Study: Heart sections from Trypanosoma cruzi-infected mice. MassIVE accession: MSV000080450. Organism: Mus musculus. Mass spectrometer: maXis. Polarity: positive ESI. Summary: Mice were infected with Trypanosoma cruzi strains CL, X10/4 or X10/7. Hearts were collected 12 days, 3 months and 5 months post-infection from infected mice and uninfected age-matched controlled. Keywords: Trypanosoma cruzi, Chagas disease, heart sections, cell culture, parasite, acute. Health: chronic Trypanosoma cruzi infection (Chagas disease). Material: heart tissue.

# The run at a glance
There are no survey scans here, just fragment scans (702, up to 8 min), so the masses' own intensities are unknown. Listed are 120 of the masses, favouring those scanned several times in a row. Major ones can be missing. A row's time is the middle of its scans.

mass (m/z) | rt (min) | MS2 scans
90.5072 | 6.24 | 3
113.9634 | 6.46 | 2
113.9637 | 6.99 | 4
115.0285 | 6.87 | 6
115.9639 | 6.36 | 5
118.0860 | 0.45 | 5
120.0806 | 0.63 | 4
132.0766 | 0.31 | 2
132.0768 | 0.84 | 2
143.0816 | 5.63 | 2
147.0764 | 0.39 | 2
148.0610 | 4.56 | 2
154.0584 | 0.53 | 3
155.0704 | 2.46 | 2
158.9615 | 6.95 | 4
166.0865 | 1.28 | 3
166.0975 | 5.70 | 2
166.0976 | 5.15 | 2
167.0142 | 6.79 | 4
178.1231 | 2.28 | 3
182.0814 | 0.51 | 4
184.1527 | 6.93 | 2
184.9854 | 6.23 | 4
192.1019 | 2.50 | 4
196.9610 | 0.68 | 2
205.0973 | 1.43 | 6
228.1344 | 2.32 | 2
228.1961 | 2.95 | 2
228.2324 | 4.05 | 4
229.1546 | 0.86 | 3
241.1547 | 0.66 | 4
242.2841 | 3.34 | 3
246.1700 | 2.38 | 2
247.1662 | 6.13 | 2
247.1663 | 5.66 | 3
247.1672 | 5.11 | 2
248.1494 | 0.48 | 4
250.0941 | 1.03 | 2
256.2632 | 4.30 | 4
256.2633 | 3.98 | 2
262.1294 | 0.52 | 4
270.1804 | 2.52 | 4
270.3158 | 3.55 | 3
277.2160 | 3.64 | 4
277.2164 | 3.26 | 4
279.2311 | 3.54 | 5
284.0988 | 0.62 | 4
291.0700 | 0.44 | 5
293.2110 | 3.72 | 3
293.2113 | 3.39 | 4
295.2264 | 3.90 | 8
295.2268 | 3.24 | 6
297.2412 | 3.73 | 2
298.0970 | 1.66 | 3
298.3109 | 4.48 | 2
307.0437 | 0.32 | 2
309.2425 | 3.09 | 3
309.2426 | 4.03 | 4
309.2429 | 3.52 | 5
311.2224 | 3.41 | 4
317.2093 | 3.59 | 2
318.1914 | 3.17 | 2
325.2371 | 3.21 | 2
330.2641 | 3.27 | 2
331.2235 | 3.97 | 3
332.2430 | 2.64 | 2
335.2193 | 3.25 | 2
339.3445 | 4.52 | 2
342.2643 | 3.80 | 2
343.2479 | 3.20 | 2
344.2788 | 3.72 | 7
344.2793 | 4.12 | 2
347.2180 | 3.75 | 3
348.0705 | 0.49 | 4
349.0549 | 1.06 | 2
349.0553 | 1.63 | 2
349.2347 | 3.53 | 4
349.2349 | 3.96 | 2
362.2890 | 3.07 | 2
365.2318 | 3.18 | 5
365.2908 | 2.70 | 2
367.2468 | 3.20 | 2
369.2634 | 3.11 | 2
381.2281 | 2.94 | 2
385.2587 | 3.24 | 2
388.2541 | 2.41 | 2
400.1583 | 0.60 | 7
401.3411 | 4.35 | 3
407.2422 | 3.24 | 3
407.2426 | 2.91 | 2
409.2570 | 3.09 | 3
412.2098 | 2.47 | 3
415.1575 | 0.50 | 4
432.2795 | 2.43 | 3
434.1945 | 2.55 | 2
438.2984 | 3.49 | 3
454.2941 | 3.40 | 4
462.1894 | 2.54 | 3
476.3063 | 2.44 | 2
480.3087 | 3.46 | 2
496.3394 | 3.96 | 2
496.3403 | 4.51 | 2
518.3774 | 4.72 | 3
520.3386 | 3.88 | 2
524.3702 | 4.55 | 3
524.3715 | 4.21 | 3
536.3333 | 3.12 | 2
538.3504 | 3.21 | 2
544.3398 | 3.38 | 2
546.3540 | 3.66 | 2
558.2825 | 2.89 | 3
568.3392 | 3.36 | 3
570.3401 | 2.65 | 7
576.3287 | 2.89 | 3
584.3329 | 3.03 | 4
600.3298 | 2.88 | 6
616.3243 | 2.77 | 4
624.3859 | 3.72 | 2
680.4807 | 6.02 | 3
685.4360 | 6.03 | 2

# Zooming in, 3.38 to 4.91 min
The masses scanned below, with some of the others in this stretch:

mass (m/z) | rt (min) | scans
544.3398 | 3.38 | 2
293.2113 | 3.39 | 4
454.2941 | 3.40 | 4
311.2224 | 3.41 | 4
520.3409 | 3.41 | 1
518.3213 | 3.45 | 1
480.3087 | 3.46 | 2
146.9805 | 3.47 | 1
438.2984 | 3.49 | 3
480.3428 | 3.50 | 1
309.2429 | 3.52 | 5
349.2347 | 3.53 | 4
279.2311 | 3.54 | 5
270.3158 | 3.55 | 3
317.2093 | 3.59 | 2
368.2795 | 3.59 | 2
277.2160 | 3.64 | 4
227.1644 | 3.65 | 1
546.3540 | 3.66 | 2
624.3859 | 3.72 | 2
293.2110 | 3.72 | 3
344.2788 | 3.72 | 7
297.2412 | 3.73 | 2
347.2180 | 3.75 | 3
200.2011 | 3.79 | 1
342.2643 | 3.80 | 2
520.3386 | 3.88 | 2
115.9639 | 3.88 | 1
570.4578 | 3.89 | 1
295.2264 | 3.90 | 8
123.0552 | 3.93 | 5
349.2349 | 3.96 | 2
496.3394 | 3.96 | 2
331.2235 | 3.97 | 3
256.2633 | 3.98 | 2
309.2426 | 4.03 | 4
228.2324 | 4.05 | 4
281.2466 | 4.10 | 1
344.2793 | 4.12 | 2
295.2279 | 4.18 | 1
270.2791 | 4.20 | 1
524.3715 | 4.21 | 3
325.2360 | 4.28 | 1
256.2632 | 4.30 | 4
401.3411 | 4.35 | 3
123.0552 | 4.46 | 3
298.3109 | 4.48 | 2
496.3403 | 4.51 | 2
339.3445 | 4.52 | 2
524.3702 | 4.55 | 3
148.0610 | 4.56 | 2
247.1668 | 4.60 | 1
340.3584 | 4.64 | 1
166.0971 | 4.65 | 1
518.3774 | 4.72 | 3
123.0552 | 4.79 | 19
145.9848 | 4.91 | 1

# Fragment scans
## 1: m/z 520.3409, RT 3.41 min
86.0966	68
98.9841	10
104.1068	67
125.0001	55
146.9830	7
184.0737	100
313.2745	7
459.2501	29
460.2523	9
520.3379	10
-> C26H51NO7P+; most likely C26H51NO7P as [M]+. No structure assigned. A better scan would help confirm this. Confidence 0.76.
Peaks:
520.3379 C26H51NO7P+ (precursor)
313.2745 C19H37O3+
146.9830 C4H4O4P+
125.0001 C2H6O4P+
104.1068 C5H14NO+
98.9841 H4O4P+
86.0966 C5H12N+

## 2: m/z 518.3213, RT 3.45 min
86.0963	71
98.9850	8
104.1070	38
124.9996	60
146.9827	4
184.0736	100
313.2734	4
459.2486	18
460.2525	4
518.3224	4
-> Best ion formula, uncertain: C24H50NNaO7P+. A better scan would help confirm this. Confidence 0.71.
Peaks:
518.3224 C24H50NNaO7P+ (precursor)
459.2486 C21H41NaO7P+ (C3H9N lost)
313.2734 C19H37O3+
104.1070 C5H14NO+
86.0963 C5H12N+

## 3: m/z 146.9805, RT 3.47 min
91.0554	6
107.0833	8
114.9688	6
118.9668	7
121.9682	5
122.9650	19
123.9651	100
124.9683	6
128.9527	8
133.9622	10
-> Likely inorganic or metal-containing ion. Confidence 0.80.

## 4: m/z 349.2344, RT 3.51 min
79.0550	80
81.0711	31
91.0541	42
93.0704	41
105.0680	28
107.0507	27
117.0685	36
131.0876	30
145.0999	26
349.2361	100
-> C19H34NaO4+; most likely C19H34O4 as [M+Na]+. No structure assigned. This ion alone may not settle the call. Confidence 0.84.
Peaks:
349.2361 C19H34NaO4+ (precursor)
107.0507 C7H7O+
93.0704 C7H9+
91.0541 C7H7+
81.0711 C6H9+
79.0550 C6H7+

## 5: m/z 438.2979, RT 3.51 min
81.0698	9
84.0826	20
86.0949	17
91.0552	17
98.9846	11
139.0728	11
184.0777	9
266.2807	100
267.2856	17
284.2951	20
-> Best ion formula, uncertain: C21H45NO6P+. Confidence 0.60.
Peaks:
284.2951 C18H38NO+
266.2807 C18H36N+
98.9846 H4O4P+
91.0552 C7H7+
86.0949 C5H12N+
81.0698 C6H9+

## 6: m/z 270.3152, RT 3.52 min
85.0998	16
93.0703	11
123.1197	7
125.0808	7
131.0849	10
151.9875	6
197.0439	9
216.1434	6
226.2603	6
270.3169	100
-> Best ion formula, uncertain: C18H40N+.

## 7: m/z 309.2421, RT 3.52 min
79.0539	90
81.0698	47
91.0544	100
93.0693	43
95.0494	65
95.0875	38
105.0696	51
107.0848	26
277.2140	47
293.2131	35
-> Best ion formula, uncertain: C19H33O3+. Confidence 0.87.
Peaks:
293.2131 C18H29O3+ (CH4 lost)
277.2140 C18H29O2+ (CH4O lost)
107.0848 C8H11+
105.0696 C8H9+
95.0494 C6H7O+
93.0693 C7H9+
91.0544 C7H7+
81.0698 C6H9+
79.0539 C6H7+

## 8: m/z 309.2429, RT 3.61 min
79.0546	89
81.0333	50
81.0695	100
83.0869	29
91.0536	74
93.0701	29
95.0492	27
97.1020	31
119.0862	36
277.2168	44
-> Composition C19H33O3+; not identified further. Confidence 1.00. Likely class: Fatty Acyls.
Peaks:
277.2168 C18H29O2+ (CH4O lost)
119.0862 C9H11+
97.1020 C7H13+
95.0492 C6H7O+
93.0701 C7H9+
91.0536 C7H7+
83.0869 C6H11+
81.0695 C6H9+
81.0333 C5H5O+
79.0546 C6H7+

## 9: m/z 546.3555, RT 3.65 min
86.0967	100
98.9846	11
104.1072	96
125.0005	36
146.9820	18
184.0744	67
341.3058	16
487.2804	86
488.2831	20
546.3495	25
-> [M+Na]+ of C26H54NO7P. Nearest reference: LPC 18:0; the fit is partial. Belongs to lysophosphatidylcholine.
Peaks:
546.3495 C26H54NNaO7P+ (precursor)
487.2804 C23H45NaO7P+ (C3H9N lost)
341.3058 C21H41O3+
104.1072 C5H14NO+
86.0967 C5H12N+

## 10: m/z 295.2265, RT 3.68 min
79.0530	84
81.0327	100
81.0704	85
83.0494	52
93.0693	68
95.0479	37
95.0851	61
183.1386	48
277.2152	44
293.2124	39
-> Best ion formula, uncertain: C18H31O3+. Confidence 0.80.
Peaks:
277.2152 C18H29O2+ (H2O lost)
183.1386 C11H19O2+
95.0851 C7H11+
95.0479 C6H7O+
93.0693 C7H9+
83.0494 C5H7O+
81.0704 C6H9+
81.0327 C5H5O+
79.0530 C6H7+

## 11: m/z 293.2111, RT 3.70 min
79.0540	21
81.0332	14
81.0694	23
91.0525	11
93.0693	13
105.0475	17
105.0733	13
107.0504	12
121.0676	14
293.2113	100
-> Composition C18H29O3+; not identified further. Confidence 1.00.
Peaks:
293.2113 C18H29O3+ (precursor)
107.0504 C7H7O+
93.0693 C7H9+
91.0525 C7H7+
81.0694 C6H9+
81.0332 C5H5O+
79.0540 C6H7+
Structure candidates for C18H28O3 [M+H]+, most likely first:
FA 18:4+1O, CCC=CCC1C(=O)C=CC1CCCCCCCC(=O)O: 0.15
something else: 0.85

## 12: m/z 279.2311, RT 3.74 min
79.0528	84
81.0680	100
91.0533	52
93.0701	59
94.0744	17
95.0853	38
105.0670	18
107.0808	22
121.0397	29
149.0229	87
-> Composition C18H31O2+; not identified further. Confidence 0.94.
Peaks:
95.0853 C7H11+
93.0701 C7H9+
91.0533 C7H7+
81.0680 C6H9+
79.0528 C6H7+

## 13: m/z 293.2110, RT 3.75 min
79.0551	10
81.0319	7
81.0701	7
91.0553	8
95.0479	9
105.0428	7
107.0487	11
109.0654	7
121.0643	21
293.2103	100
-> Composition C18H29O3+; not identified further. Confidence 1.00.
Peaks:
293.2103 C18H29O3+ (precursor)
121.0643 C8H9O+
109.0654 C7H9O+
107.0487 C7H7O+
95.0479 C6H7O+
91.0553 C7H7+
81.0701 C6H9+
81.0319 C5H5O+
79.0551 C6H7+
Structure candidates for C18H28O3 [M+H]+, most likely first:
FA 18:4+1O, CCC=CCC1C(=O)C=CC1CCCCCCCC(=O)O: 0.15
something else: 0.85

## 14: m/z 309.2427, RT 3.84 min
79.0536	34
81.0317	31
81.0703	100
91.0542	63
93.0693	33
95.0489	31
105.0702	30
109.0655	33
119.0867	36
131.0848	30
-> Composition C19H33O3+; not identified further. Confidence 1.00. Likely class: Fatty Acyls.
Peaks:
131.0848 C10H11+
119.0867 C9H11+
109.0655 C7H9O+
105.0702 C8H9+
95.0489 C6H7O+
93.0693 C7H9+
91.0542 C7H7+
81.0703 C6H9+
81.0317 C5H5O+
79.0536 C6H7+

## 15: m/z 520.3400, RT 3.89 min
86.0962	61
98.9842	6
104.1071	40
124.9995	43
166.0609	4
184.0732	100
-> Lipid: LPC 18:2 (C26H50NO7P, [M+H]+).
Peaks:
166.0609 C5H13NO3P+
124.9995 C2H6O4P+
104.1071 C5H14NO+
98.9842 H4O4P+
86.0962 C5H12N+

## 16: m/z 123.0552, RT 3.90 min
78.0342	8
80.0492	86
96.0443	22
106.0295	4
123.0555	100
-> Best structure, with high confidence: Nicotinamide, NC(=O)c1cccnc1 (C6H6N2O, [M+H]+). Confidence 0.90. Likely class: Pyridines and derivatives.
Peaks:
123.0555 C6H7N2O+ (precursor)
106.0295 C6H4NO+ (NH3 lost)
96.0443 C5H6NO+ (HCN lost)
80.0492 C5H6N+ (HNCO lost)
78.0342 C5H4N+ (CH3NO lost)
Structure candidates for C6H6N2O [M+H]+, most likely first:
Nicotinamide, NC(=O)c1cccnc1: 0.90
something else: 0.10

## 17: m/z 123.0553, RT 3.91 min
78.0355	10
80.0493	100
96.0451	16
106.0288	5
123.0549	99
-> Best structure, with high confidence: Nicotinamide, NC(=O)c1cccnc1 (C6H6N2O, [M+H]+). Confidence 0.90. Likely class: Pyridines and derivatives.
Peaks:
123.0549 C6H7N2O+ (precursor)
106.0288 C6H4NO+ (NH3 lost)
96.0451 C5H6NO+ (HCN lost)
80.0493 C5H6N+ (HNCO lost)
78.0355 C5H4N+ (CH3NO lost)
Structure candidates for C6H6N2O [M+H]+, most likely first:
Nicotinamide, NC(=O)c1cccnc1: 0.90
something else: 0.10

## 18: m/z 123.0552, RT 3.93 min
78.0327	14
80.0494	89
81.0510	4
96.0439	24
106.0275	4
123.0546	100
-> Best structure, with high confidence: Nicotinamide, NC(=O)c1cccnc1 (C6H6N2O, [M+H]+). Confidence 0.90. Likely class: Pyridines and derivatives.
Peaks:
123.0546 C6H7N2O+ (precursor)
106.0275 C6H4NO+ (NH3 lost)
96.0439 C5H6NO+ (HCN lost)
80.0494 C5H6N+ (HNCO lost)
78.0327 C5H4N+ (CH3NO lost)
Structure candidates for C6H6N2O [M+H]+, most likely first:
Nicotinamide, NC(=O)c1cccnc1: 0.90
something else: 0.10

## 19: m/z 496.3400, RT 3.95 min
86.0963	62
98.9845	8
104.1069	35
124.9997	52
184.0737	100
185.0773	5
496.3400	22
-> Level 3: LPC 16:0 | C24H50NO7P | [M+H]+.
Peaks:
496.3400 C24H51NO7P+ (precursor)
124.9997 C2H6O4P+
104.1069 C5H14NO+
98.9845 H4O4P+
86.0963 C5H12N+

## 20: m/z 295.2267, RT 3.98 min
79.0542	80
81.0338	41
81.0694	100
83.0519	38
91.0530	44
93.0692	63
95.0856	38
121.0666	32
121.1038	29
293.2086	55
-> Composition C18H31O3+; not identified further. Confidence 1.00.
Peaks:
95.0856 C7H11+
93.0692 C7H9+
91.0530 C7H7+
81.0694 C6H9+
81.0338 C5H5O+
79.0542 C6H7+

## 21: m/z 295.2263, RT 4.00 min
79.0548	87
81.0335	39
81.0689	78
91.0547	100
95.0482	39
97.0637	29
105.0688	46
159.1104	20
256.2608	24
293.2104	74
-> Composition C18H31O3+; not identified further. Confidence 0.99.
Peaks:
105.0688 C8H9+
97.0637 C6H9O+
95.0482 C6H7O+
91.0547 C7H7+
81.0689 C6H9+
81.0335 C5H5O+
79.0548 C6H7+

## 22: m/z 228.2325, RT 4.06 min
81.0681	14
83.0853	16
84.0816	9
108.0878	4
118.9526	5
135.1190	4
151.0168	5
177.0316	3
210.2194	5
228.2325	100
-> Composition C14H30NO+; not identified further. Confidence 0.93.
Peaks:
228.2325 C14H30NO+ (precursor)
210.2194 C14H28N+ (H2O lost)
84.0816 C5H10N+
83.0853 C6H11+
81.0681 C6H9+
Structure candidates for C14H29NO [M+H]+, most likely first:
2-ethyl-4,4,6-trimethyl-2-pentan-2-yl-1,3-oxazinane, CCCC(C)C1(CC)NC(C)(C)CC(C)O1: 0.20
CCCCCCCC1CC(O)CC(C)N1C (in silico): 0.03
something else: 0.77

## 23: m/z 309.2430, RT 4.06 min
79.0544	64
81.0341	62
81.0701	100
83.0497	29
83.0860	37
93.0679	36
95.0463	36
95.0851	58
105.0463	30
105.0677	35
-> Composition C19H33O3+; not identified further. Confidence 1.00.
Peaks:
105.0677 C8H9+
95.0851 C7H11+
93.0679 C7H9+
83.0860 C6H11+
83.0497 C5H7O+
81.0701 C6H9+
81.0341 C5H5O+
79.0544 C6H7+

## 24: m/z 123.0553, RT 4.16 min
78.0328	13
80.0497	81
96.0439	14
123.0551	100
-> Best structure, with high confidence: Nicotinamide, NC(=O)c1cccnc1 (C6H6N2O, [M+H]+). Confidence 0.91. Likely class: Pyridines and derivatives.
Peaks:
123.0551 C6H7N2O+ (precursor)
96.0439 C5H6NO+ (HCN lost)
80.0497 C5H6N+ (HNCO lost)
78.0328 C5H4N+ (CH3NO lost)
Structure candidates for C6H6N2O [M+H]+, most likely first:
Nicotinamide, NC(=O)c1cccnc1: 0.91
something else: 0.09

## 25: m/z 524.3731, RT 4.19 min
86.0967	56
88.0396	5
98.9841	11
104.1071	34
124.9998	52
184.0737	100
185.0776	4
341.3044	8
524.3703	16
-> Fragments are those of a lysophosphatidylcholine. Mass fits LPC 18:0, C26H54NO7P, as [M+H]+.
Peaks:
524.3703 C26H55NO7P+ (precursor)
341.3044 C21H41O3+
124.9998 C2H6O4P+
104.1071 C5H14NO+
98.9841 H4O4P+
88.0396 C3H6NO2+
86.0967 C5H12N+

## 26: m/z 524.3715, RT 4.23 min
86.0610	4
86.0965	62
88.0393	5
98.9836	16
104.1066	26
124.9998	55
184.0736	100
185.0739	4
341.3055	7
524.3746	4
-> Level 3: LPC 18:0 | C26H54NO7P | [M+H]+.
Peaks:
524.3746 C26H55NO7P+ (precursor)
341.3055 C21H41O3+
124.9998 C2H6O4P+
104.1066 C5H14NO+
98.9836 H4O4P+
88.0393 C3H6NO2+
86.0965 C5H12N+
86.0610 C4H8NO+

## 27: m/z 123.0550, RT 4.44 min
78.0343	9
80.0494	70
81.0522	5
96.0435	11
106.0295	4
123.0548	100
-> Best structure, with high confidence: Nicotinamide, NC(=O)c1cccnc1 (C6H6N2O, [M+H]+). Confidence 0.91. Likely class: Pyridines and derivatives.
Peaks:
123.0548 C6H7N2O+ (precursor)
106.0295 C6H4NO+ (NH3 lost)
96.0435 C5H6NO+ (HCN lost)
80.0494 C5H6N+ (HNCO lost)
78.0343 C5H4N+ (CH3NO lost)
Structure candidates for C6H6N2O [M+H]+, most likely first:
Nicotinamide, NC(=O)c1cccnc1: 0.91
something else: 0.09

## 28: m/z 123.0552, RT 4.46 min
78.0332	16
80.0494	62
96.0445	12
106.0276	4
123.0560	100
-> Best structure, with high confidence: Nicotinamide, NC(=O)c1cccnc1 (C6H6N2O, [M+H]+). Confidence 0.91.
Peaks:
123.0560 C6H7N2O+ (precursor)
106.0276 C6H4NO+ (NH3 lost)
96.0445 C5H6NO+ (HCN lost)
80.0494 C5H6N+ (HNCO lost)
78.0332 C5H4N+ (CH3NO lost)
Structure candidates for C6H6N2O [M+H]+, most likely first:
Nicotinamide, NC(=O)c1cccnc1: 0.91
something else: 0.09

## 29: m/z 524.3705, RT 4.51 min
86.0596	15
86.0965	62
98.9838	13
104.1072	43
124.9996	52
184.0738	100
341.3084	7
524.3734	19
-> LPC 18:0, C26H54NO7P, [M+H]+; lysophosphatidylcholine by its class-specific fragments.
Peaks:
524.3734 C26H55NO7P+ (precursor)
124.9996 C2H6O4P+
104.1072 C5H14NO+
98.9838 H4O4P+
86.0965 C5H12N+
86.0596 C4H8NO+

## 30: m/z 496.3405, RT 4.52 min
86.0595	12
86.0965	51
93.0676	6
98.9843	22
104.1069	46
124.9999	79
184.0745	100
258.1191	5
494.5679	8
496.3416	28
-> Fragments are those of a lysophosphatidylcholine. Mass fits LPC 16:0, C24H50NO7P, as [M+H]+.
Peaks:
496.3416 C24H51NO7P+ (precursor)
124.9999 C2H6O4P+
104.1069 C5H14NO+
98.9843 H4O4P+
86.0965 C5H12N+
86.0595 C4H8NO+

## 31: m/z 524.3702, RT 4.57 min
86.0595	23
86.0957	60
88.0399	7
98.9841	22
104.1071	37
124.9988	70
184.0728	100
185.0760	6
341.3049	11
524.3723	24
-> Fragments are those of a lysophosphatidylcholine. Mass fits LPC 18:0, C26H54NO7P, as [M+H]+.
Peaks:
524.3723 C26H55NO7P+ (precursor)
341.3049 C21H41O3+
184.0728 C5H15NO4P+
124.9988 C2H6O4P+
104.1071 C5H14NO+
98.9841 H4O4P+
88.0399 C3H6NO2+
86.0957 C5H12N+
86.0595 C4H8NO+

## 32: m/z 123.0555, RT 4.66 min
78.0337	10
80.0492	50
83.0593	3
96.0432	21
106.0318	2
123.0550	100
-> Best structure, with high confidence: Nicotinamide, NC(=O)c1cccnc1 (C6H6N2O, [M+H]+). Confidence 0.90. Likely class: Pyridines and derivatives.
Peaks:
123.0550 C6H7N2O+ (precursor)
96.0432 C5H6NO+ (HCN lost)
80.0492 C5H6N+ (HNCO lost)
78.0337 C5H4N+ (CH3NO lost)
Structure candidates for C6H6N2O [M+H]+, most likely first:
Nicotinamide, NC(=O)c1cccnc1: 0.90
something else: 0.10

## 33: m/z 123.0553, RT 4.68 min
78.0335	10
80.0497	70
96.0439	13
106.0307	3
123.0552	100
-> Best structure, with high confidence: Nicotinamide, NC(=O)c1cccnc1 (C6H6N2O, [M+H]+). Confidence 0.90. Likely class: Pyridines and derivatives.
Peaks:
123.0552 C6H7N2O+ (precursor)
96.0439 C5H6NO+ (HCN lost)
80.0497 C5H6N+ (HNCO lost)
78.0335 C5H4N+ (CH3NO lost)
Structure candidates for C6H6N2O [M+H]+, most likely first:
Nicotinamide, NC(=O)c1cccnc1: 0.90
something else: 0.10

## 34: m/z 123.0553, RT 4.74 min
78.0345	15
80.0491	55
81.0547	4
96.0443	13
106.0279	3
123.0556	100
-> Best structure, with high confidence: Nicotinamide, NC(=O)c1cccnc1 (C6H6N2O, [M+H]+). Confidence 0.91. Likely class: Pyridines and derivatives.
Peaks:
123.0556 C6H7N2O+ (precursor)
106.0279 C6H4NO+ (NH3 lost)
96.0443 C5H6NO+ (HCN lost)
80.0491 C5H6N+ (HNCO lost)
78.0345 C5H4N+ (CH3NO lost)
Structure candidates for C6H6N2O [M+H]+, most likely first:
Nicotinamide, NC(=O)c1cccnc1: 0.91
something else: 0.09

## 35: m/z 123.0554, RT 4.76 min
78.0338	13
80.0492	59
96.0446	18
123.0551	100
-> Best structure, with high confidence: Nicotinamide, NC(=O)c1cccnc1 (C6H6N2O, [M+H]+). Confidence 0.90. Likely class: Pyridines and derivatives.
Peaks:
123.0551 C6H7N2O+ (precursor)
96.0446 C5H6NO+ (HCN lost)
80.0492 C5H6N+ (HNCO lost)
78.0338 C5H4N+ (CH3NO lost)
Structure candidates for C6H6N2O [M+H]+, most likely first:
Nicotinamide, NC(=O)c1cccnc1: 0.90
something else: 0.10

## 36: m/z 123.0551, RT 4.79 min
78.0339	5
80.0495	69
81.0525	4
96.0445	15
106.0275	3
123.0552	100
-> Best structure, with high confidence: Nicotinamide, NC(=O)c1cccnc1 (C6H6N2O, [M+H]+). Confidence 0.90. Likely class: Pyridines and derivatives.
Peaks:
123.0552 C6H7N2O+ (precursor)
106.0275 C6H4NO+ (NH3 lost)
96.0445 C5H6NO+ (HCN lost)
80.0495 C5H6N+ (HNCO lost)
78.0339 C5H4N+ (CH3NO lost)
Structure candidates for C6H6N2O [M+H]+, most likely first:
Nicotinamide, NC(=O)c1cccnc1: 0.90
something else: 0.10

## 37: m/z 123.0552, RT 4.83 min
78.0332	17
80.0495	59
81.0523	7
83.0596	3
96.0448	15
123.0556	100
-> Best structure, with high confidence: Nicotinamide, NC(=O)c1cccnc1 (C6H6N2O, [M+H]+). Confidence 0.90. Likely class: Pyridines and derivatives.
Peaks:
123.0556 C6H7N2O+ (precursor)
96.0448 C5H6NO+ (HCN lost)
80.0495 C5H6N+ (HNCO lost)
78.0332 C5H4N+ (CH3NO lost)
Structure candidates for C6H6N2O [M+H]+, most likely first:
Nicotinamide, NC(=O)c1cccnc1: 0.90
something else: 0.10

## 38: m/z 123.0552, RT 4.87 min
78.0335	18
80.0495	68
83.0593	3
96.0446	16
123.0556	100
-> Best structure, with high confidence: Nicotinamide, NC(=O)c1cccnc1 (C6H6N2O, [M+H]+). Confidence 0.91. Likely class: Pyridines and derivatives.
Peaks:
123.0556 C6H7N2O+ (precursor)
96.0446 C5H6NO+ (HCN lost)
80.0495 C5H6N+ (HNCO lost)
78.0335 C5H4N+ (CH3NO lost)
Structure candidates for C6H6N2O [M+H]+, most likely first:
Nicotinamide, NC(=O)c1cccnc1: 0.91
something else: 0.09

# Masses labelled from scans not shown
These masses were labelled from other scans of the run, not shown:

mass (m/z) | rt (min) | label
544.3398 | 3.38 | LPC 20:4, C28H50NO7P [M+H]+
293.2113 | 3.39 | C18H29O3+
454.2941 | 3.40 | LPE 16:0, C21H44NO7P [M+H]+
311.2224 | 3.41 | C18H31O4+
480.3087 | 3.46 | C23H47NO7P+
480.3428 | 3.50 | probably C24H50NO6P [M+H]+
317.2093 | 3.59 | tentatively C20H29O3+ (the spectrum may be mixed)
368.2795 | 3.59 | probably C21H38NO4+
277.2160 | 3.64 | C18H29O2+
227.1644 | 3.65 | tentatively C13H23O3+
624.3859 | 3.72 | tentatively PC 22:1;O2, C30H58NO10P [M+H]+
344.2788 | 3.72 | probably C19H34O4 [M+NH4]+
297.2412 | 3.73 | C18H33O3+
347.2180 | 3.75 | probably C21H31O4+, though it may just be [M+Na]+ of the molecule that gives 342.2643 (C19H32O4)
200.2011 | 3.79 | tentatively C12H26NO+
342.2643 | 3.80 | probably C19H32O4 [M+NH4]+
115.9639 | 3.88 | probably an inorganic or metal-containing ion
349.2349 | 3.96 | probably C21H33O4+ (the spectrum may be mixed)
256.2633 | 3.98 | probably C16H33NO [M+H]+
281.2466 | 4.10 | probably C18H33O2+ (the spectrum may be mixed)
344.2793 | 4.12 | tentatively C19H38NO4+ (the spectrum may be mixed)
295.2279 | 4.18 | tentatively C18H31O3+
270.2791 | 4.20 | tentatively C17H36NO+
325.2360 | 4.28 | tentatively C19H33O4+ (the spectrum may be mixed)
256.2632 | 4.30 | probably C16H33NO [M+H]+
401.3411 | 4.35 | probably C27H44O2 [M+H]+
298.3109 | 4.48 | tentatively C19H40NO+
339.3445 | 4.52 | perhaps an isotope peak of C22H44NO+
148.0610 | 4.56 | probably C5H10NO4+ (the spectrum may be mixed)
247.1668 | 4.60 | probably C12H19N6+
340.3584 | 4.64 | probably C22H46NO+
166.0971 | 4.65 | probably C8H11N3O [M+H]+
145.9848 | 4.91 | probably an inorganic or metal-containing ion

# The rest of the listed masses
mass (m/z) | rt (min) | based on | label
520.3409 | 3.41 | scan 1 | probably C26H51NO7P [M]+
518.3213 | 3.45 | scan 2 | tentatively C24H50NNaO7P+
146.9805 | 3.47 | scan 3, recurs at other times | probably an inorganic or metal-containing ion (perhaps background, or a peak's tail)
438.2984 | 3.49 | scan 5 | tentatively C21H45NO6P+
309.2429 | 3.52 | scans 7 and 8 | tentatively C19H33O3+
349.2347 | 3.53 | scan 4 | probably C19H34O4 [M+Na]+
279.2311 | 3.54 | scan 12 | C18H31O2+
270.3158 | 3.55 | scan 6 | tentatively C18H40N+
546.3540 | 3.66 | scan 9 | tentatively LPC 18:0 or an isomer, C26H54NO7P [M+Na]+
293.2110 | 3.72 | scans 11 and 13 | C18H29O3+
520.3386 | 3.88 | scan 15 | LPC 18:2, C26H50NO7P [M+H]+
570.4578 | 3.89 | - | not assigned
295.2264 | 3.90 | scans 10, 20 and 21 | tentatively C18H31O3+
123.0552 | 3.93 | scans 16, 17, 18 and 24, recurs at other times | Nicotinamide, C6H6N2O [M+H]+ (perhaps background, or a peak's tail)
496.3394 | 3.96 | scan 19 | LPC 16:0, C24H50NO7P [M+H]+
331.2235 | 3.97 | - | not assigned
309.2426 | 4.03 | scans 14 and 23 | C19H33O3+
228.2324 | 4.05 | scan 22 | C14H30NO+
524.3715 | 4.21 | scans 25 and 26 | LPC 18:0, C26H54NO7P [M+H]+
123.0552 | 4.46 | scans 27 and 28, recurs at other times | Nicotinamide, C6H6N2O [M+H]+ (perhaps background, or a peak's tail)
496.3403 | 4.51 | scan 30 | LPC 16:0, C24H50NO7P [M+H]+
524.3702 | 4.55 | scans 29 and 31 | LPC 18:0, C26H54NO7P [M+H]+
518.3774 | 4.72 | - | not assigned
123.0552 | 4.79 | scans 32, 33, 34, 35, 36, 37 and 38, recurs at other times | Nicotinamide, C6H6N2O [M+H]+ (perhaps background, or a peak's tail)